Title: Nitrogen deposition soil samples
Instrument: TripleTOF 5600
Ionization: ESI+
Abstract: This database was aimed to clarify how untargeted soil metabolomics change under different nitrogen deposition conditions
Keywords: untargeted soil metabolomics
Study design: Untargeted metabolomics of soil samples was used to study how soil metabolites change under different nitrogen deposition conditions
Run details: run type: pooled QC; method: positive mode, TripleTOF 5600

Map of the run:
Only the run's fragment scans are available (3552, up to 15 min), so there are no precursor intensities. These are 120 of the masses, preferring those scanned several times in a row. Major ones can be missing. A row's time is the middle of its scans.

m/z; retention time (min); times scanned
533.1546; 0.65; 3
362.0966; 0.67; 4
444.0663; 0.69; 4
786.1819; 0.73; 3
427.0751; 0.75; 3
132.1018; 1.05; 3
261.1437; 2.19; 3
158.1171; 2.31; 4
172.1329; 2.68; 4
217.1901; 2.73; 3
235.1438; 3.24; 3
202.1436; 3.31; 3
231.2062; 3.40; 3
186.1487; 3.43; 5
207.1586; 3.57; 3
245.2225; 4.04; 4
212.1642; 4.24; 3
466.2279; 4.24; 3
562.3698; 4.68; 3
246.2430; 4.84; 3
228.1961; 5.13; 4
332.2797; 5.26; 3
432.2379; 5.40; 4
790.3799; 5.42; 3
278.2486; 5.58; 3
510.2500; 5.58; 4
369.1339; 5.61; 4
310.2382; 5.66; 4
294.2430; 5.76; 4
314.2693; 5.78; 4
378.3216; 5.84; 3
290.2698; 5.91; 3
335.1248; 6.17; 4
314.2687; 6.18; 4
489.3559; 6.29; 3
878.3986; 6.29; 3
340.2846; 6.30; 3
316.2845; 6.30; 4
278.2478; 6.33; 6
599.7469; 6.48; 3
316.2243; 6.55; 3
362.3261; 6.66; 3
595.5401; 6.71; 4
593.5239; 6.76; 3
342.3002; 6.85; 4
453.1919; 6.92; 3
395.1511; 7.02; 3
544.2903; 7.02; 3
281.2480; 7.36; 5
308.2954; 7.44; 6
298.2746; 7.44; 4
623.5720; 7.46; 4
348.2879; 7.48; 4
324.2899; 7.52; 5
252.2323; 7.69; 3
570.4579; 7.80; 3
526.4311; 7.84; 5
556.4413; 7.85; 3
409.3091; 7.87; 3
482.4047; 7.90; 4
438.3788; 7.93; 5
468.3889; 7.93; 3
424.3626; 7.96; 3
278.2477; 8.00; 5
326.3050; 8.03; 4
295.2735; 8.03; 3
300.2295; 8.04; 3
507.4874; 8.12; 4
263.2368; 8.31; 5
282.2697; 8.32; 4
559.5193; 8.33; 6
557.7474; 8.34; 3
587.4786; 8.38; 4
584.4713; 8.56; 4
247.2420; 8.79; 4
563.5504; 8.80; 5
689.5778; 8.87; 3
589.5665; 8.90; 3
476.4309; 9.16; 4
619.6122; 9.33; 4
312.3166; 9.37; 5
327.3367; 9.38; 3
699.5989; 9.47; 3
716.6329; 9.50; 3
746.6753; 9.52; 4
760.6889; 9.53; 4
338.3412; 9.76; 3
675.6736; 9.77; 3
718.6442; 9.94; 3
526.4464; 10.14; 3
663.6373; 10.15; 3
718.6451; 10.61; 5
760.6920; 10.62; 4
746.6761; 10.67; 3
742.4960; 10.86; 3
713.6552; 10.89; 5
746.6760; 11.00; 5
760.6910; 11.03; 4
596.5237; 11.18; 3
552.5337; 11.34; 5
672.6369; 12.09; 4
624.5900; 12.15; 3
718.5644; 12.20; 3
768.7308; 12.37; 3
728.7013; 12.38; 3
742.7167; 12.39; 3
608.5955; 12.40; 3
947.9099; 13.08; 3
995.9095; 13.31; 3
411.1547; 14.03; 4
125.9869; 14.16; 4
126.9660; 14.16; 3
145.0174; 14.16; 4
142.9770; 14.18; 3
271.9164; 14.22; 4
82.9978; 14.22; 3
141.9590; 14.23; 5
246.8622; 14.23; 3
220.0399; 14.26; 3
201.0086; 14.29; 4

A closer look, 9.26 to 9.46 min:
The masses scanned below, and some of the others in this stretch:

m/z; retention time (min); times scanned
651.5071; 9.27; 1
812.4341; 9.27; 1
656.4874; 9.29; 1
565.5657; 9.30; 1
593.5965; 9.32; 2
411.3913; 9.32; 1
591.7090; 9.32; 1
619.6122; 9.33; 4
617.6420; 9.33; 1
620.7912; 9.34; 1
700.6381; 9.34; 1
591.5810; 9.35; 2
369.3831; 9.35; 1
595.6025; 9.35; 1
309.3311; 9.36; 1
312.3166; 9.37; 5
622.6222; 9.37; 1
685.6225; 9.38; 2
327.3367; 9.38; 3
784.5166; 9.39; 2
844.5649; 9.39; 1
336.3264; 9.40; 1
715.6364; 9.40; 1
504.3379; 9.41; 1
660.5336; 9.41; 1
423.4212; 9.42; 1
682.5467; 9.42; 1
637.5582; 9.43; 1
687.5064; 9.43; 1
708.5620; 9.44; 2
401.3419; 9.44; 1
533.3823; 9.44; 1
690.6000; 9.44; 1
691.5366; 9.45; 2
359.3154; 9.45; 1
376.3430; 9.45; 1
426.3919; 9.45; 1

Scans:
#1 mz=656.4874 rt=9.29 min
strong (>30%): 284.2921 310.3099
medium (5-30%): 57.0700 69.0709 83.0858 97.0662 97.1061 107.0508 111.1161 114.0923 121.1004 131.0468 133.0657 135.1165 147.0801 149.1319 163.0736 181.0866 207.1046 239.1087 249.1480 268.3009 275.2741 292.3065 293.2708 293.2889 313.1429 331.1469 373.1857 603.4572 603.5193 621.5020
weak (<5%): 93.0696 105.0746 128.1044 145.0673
By mass alone: 111.1161 C8H15+, 97.0662 C6H9O+, 83.0858 C6H11+, 69.0709 C5H9+, 57.0700 C4H9+. Formula: undetermined. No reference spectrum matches.

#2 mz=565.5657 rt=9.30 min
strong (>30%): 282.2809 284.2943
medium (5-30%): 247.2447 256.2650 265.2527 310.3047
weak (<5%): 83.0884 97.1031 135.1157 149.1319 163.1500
The ion is C36H73N2O2+.
Annotated peaks:
- m/z 256.2650 C16H34NO+
- m/z 265.2527 C18H33O+
- m/z 282.2809 C18H36NO+
- m/z 284.2943 C18H38NO+
Structure candidates for C36H72N2O2 [M+H]+, most likely first:
- CCCCCCCCCCCCCCCCCC(=O)NC(C)NC(=O)CCCCCCCCCCCCCCC (in silico) 0.15
- not listed 0.85

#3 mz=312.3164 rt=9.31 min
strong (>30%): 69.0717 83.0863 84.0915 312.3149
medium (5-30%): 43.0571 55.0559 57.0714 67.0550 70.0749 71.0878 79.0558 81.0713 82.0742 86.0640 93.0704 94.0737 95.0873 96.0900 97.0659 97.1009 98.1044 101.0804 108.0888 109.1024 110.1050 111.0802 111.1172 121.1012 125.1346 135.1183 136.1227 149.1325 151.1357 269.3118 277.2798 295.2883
Losses from the precursor: NH3 to 295.2883, H2O + NH3 to 277.2798, HNCO to 269.3118. By mass alone: 111.1172 C8H15+, 109.1024 C8H13+, 97.1009 C7H13+, 93.0704 C7H9+, 83.0863 C6H11+, 81.0713 C6H9+, 79.0558 C6H7+, 67.0550 C5H7+, 57.0714 C4H9+. Formula: undetermined. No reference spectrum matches.

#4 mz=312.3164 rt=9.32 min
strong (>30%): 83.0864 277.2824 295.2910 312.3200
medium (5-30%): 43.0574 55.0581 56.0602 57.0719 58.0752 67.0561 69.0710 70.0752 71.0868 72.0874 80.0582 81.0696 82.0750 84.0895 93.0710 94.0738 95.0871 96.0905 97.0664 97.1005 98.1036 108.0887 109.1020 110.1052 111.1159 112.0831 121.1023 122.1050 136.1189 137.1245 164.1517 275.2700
Losses from the precursor: NH3 to 295.2910. By mass alone: 111.1159 C8H15+, 109.1020 C8H13+, 97.1005 C7H13+, 97.0664 C6H9O+, 95.0871 C7H11+, 93.0710 C7H9+, 83.0864 C6H11+, 71.0868 C5H11+, 69.0710 C5H9+. Formula: undetermined. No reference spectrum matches.

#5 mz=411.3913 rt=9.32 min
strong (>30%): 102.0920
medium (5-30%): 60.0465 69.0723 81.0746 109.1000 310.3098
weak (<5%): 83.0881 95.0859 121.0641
The ion is C25H51N2O2+.
Annotated peaks:
- m/z 102.0920 C5H12NO+
- m/z 109.1000 C8H13+
- m/z 121.0641 C8H9O+
- m/z 310.3098 C20H40NO+ (loss of C5H11NO)

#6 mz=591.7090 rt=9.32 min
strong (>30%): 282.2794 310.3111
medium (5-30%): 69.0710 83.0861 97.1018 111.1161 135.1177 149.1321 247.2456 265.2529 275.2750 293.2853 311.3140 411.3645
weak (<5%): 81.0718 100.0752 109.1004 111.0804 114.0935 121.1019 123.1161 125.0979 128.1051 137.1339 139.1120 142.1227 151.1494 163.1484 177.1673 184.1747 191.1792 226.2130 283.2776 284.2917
By mass alone: 135.1177 C10H15+, 111.1161 C8H15+, 97.1018 C7H13+, 83.0861 C6H11+, 69.0710 C5H9+. Formula: undetermined. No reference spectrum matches.

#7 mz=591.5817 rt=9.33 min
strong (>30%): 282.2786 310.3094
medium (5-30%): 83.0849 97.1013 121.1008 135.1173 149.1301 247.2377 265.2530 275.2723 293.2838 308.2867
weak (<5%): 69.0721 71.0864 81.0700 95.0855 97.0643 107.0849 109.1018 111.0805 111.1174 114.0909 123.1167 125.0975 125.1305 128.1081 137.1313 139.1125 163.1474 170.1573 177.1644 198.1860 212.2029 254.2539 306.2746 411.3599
Tentative composition C38H75N2O2+.
Annotated peaks:
- m/z 81.0700 C6H9+
- m/z 83.0849 C6H11+
- m/z 95.0855 C7H11+
- m/z 97.1013 C7H13+
- m/z 111.1174 C8H15+
- m/z 121.1008 C9H13+
- m/z 123.1167 C9H15+
- m/z 135.1173 C10H15+
- m/z 149.1301 C6H17N2O2+
- m/z 247.2377 C13H31N2O2+
- m/z 265.2530 C18H33O+
- m/z 275.2723 C20H35+
- m/z 282.2786 C18H36NO+
- m/z 293.2838 C20H37O+
- m/z 310.3094 C20H40NO+

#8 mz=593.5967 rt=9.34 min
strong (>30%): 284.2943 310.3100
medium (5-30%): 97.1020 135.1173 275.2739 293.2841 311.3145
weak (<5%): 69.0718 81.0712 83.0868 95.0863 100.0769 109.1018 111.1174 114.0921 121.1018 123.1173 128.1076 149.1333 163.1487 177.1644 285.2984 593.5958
Tentative composition C38H77N2O2+.
Annotated peaks:
- m/z 83.0868 C6H11+
- m/z 97.1020 C7H13+
- m/z 135.1173 C10H15+
- m/z 149.1333 C11H17+
- m/z 275.2739 C20H35+
- m/z 284.2943 C18H38NO+
- m/z 293.2841 C20H37O+
- m/z 310.3100 C20H40NO+
- m/z 593.5958 precursor

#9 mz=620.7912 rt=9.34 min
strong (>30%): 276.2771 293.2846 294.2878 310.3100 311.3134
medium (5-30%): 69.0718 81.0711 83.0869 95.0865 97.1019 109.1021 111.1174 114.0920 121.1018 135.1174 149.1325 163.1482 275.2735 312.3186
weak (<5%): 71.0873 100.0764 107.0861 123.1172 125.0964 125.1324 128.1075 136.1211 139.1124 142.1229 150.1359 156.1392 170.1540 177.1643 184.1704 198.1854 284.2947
By mass alone: 135.1174 C10H15+, 121.1018 C9H13+, 111.1174 C8H15+, 109.1021 C8H13+, 97.1019 C7H13+, 95.0865 C7H11+, 83.0869 C6H11+, 81.0711 C6H9+. Formula: undetermined. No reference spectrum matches.

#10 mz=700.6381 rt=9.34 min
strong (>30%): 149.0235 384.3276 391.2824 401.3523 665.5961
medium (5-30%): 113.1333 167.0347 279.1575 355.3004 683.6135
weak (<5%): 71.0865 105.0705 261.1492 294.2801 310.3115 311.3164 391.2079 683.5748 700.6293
Tentative composition C44H82N3O3+.
Annotated peaks:
- m/z 113.1333 C8H17+
- m/z 149.0235 C8H5O3+
- m/z 310.3115 C20H40NO+
- m/z 355.3004 C25H39O+
- m/z 384.3276 C26H42NO+
- m/z 401.3523 C26H45N2O+
- m/z 665.5961 C44H77N2O2+ (loss of H2O + NH3)
- m/z 683.6135 C44H79N2O3+ (loss of NH3)
- m/z 700.6293 precursor

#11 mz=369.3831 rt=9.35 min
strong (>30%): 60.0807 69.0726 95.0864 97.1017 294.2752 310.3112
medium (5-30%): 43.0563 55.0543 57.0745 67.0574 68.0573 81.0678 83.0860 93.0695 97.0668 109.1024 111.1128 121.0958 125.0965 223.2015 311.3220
Tentative composition C23H49N2O+. This scan alone may not settle the call.
Annotated peaks:
- m/z 55.0543 C4H7+
- m/z 60.0807 C3H10N+
- m/z 83.0860 C6H11+
- m/z 93.0695 C7H9+
- m/z 95.0864 C7H11+
- m/z 97.1017 C7H13+
- m/z 109.1024 C8H13+
- m/z 125.0965 C8H13O+
- m/z 310.3112 C20H40NO+ (loss of C3H9N)

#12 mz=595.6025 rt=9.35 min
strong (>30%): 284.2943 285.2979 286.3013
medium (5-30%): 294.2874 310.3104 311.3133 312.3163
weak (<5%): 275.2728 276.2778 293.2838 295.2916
Tentative composition C38H77N2O2+. The selected precursor is its M+2 isotope peak.

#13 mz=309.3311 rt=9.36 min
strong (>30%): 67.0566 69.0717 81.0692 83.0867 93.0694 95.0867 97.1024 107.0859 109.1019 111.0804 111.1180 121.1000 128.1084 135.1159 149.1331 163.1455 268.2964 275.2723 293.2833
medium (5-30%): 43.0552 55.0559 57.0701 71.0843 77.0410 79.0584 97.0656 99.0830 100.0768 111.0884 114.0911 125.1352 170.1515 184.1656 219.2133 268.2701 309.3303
By mass alone: 109.1019 C8H13+, 107.0859 C8H11+, 100.0768 C5H10NO+, 97.1024 C7H13+, 95.0867 C7H11+, 83.0867 C6H11+, 71.0843 C5H11+, 57.0701 C4H9+, 43.0552 C3H7+. Formula: undetermined. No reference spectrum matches.

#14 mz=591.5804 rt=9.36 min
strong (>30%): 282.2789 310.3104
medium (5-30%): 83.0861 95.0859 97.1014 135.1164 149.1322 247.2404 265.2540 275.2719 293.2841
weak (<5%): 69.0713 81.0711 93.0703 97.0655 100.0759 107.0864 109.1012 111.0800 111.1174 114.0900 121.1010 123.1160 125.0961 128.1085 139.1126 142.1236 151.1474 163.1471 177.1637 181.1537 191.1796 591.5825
Tentative composition C38H75N2O2+.
Annotated peaks:
- m/z 83.0861 C6H11+
- m/z 95.0859 C7H11+
- m/z 97.1014 C7H13+
- m/z 109.1012 C8H13+
- m/z 111.1174 C8H15+
- m/z 121.1010 C9H13+
- m/z 135.1164 C10H15+
- m/z 149.1322 C11H17+
- m/z 163.1471 C12H19+
- m/z 265.2540 C18H33O+
- m/z 282.2789 C18H36NO+
- m/z 293.2841 C20H37O+
- m/z 310.3104 C20H40NO+
- m/z 591.5825 precursor

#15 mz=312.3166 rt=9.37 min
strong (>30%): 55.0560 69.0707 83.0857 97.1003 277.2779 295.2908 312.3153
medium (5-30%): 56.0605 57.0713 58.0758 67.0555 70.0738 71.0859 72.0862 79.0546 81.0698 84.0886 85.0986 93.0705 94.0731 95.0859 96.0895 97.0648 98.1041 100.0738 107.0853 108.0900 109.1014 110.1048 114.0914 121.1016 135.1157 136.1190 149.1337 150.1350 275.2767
Losses from the precursor: NH3 to 295.2908, H2O + NH3 to 277.2779. By mass alone: 109.1014 C8H13+, 97.1003 C7H13+, 95.0859 C7H11+, 93.0705 C7H9+, 83.0857 C6H11+, 79.0546 C6H7+, 71.0859 C5H11+, 69.0707 C5H9+, 67.0555 C5H7+, 57.0713 C4H9+. Formula: undetermined. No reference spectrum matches.

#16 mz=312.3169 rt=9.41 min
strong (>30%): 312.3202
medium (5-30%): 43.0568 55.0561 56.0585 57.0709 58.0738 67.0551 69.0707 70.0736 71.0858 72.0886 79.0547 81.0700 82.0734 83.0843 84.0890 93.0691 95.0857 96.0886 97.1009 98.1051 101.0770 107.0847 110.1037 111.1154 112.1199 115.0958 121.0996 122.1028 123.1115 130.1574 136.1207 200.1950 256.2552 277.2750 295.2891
Losses from the precursor: NH3 to 295.2891, C4H8 to 256.2552. By mass alone: 97.1009 C7H13+, 95.0857 C7H11+, 83.0843 C6H11+, 81.0700 C6H9+, 79.0547 C6H7+, 71.0858 C5H11+, 69.0707 C5H9+, 67.0551 C5H7+, 57.0709 C4H9+. Formula: undetermined. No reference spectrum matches.

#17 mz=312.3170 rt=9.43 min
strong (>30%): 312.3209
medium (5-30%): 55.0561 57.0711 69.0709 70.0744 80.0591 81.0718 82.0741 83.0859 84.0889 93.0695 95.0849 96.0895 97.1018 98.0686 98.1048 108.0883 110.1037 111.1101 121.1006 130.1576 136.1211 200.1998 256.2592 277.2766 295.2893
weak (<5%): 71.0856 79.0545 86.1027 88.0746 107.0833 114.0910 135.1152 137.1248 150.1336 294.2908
Losses from the precursor: NH3 to 295.2893. By mass alone: 97.1018 C7H13+, 88.0746 C4H10NO+, 83.0859 C6H11+, 79.0545 C6H7+, 71.0856 C5H11+, 69.0709 C5H9+, 57.0711 C4H9+. Formula: undetermined. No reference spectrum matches.

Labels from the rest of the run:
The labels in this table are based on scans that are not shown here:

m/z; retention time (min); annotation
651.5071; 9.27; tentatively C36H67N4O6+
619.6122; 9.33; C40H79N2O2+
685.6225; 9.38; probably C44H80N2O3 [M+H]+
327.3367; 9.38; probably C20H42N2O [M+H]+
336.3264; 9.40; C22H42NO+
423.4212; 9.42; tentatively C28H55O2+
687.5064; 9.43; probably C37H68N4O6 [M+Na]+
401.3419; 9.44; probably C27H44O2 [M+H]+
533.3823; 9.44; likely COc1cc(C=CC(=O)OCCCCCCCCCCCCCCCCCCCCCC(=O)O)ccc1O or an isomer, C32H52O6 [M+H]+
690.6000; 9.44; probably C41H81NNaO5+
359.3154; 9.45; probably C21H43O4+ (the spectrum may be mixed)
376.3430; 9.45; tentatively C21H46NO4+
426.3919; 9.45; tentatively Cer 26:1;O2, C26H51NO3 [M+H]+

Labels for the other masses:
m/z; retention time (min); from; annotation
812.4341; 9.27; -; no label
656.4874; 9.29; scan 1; no label
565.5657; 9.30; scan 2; C36H73N2O2+
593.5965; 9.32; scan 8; tentatively C38H77N2O2+
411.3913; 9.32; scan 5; C25H51N2O2+
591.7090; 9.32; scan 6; no label
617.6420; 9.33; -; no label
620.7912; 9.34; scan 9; no label
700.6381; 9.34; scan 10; tentatively C44H82N3O3+
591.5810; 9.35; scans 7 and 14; tentatively C38H75N2O2+
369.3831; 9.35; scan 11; tentatively C23H49N2O+
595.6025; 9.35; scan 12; perhaps an isotope peak of C38H77N2O2+
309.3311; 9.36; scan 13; no label
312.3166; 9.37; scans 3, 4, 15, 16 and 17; no label
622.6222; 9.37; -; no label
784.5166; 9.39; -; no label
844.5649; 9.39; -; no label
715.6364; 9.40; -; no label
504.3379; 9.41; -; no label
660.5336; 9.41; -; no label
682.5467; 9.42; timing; probably [M+NH4]+ of the molecule that gives 687.5064 (C37H68N4O6)
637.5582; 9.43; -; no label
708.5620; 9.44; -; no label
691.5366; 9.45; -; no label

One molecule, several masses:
- At 9.43 min, 2 masses probably come from one molecule, C37H68N4O6: 687.5064 [M+Na]+ and 682.5467 [M+NH4]+.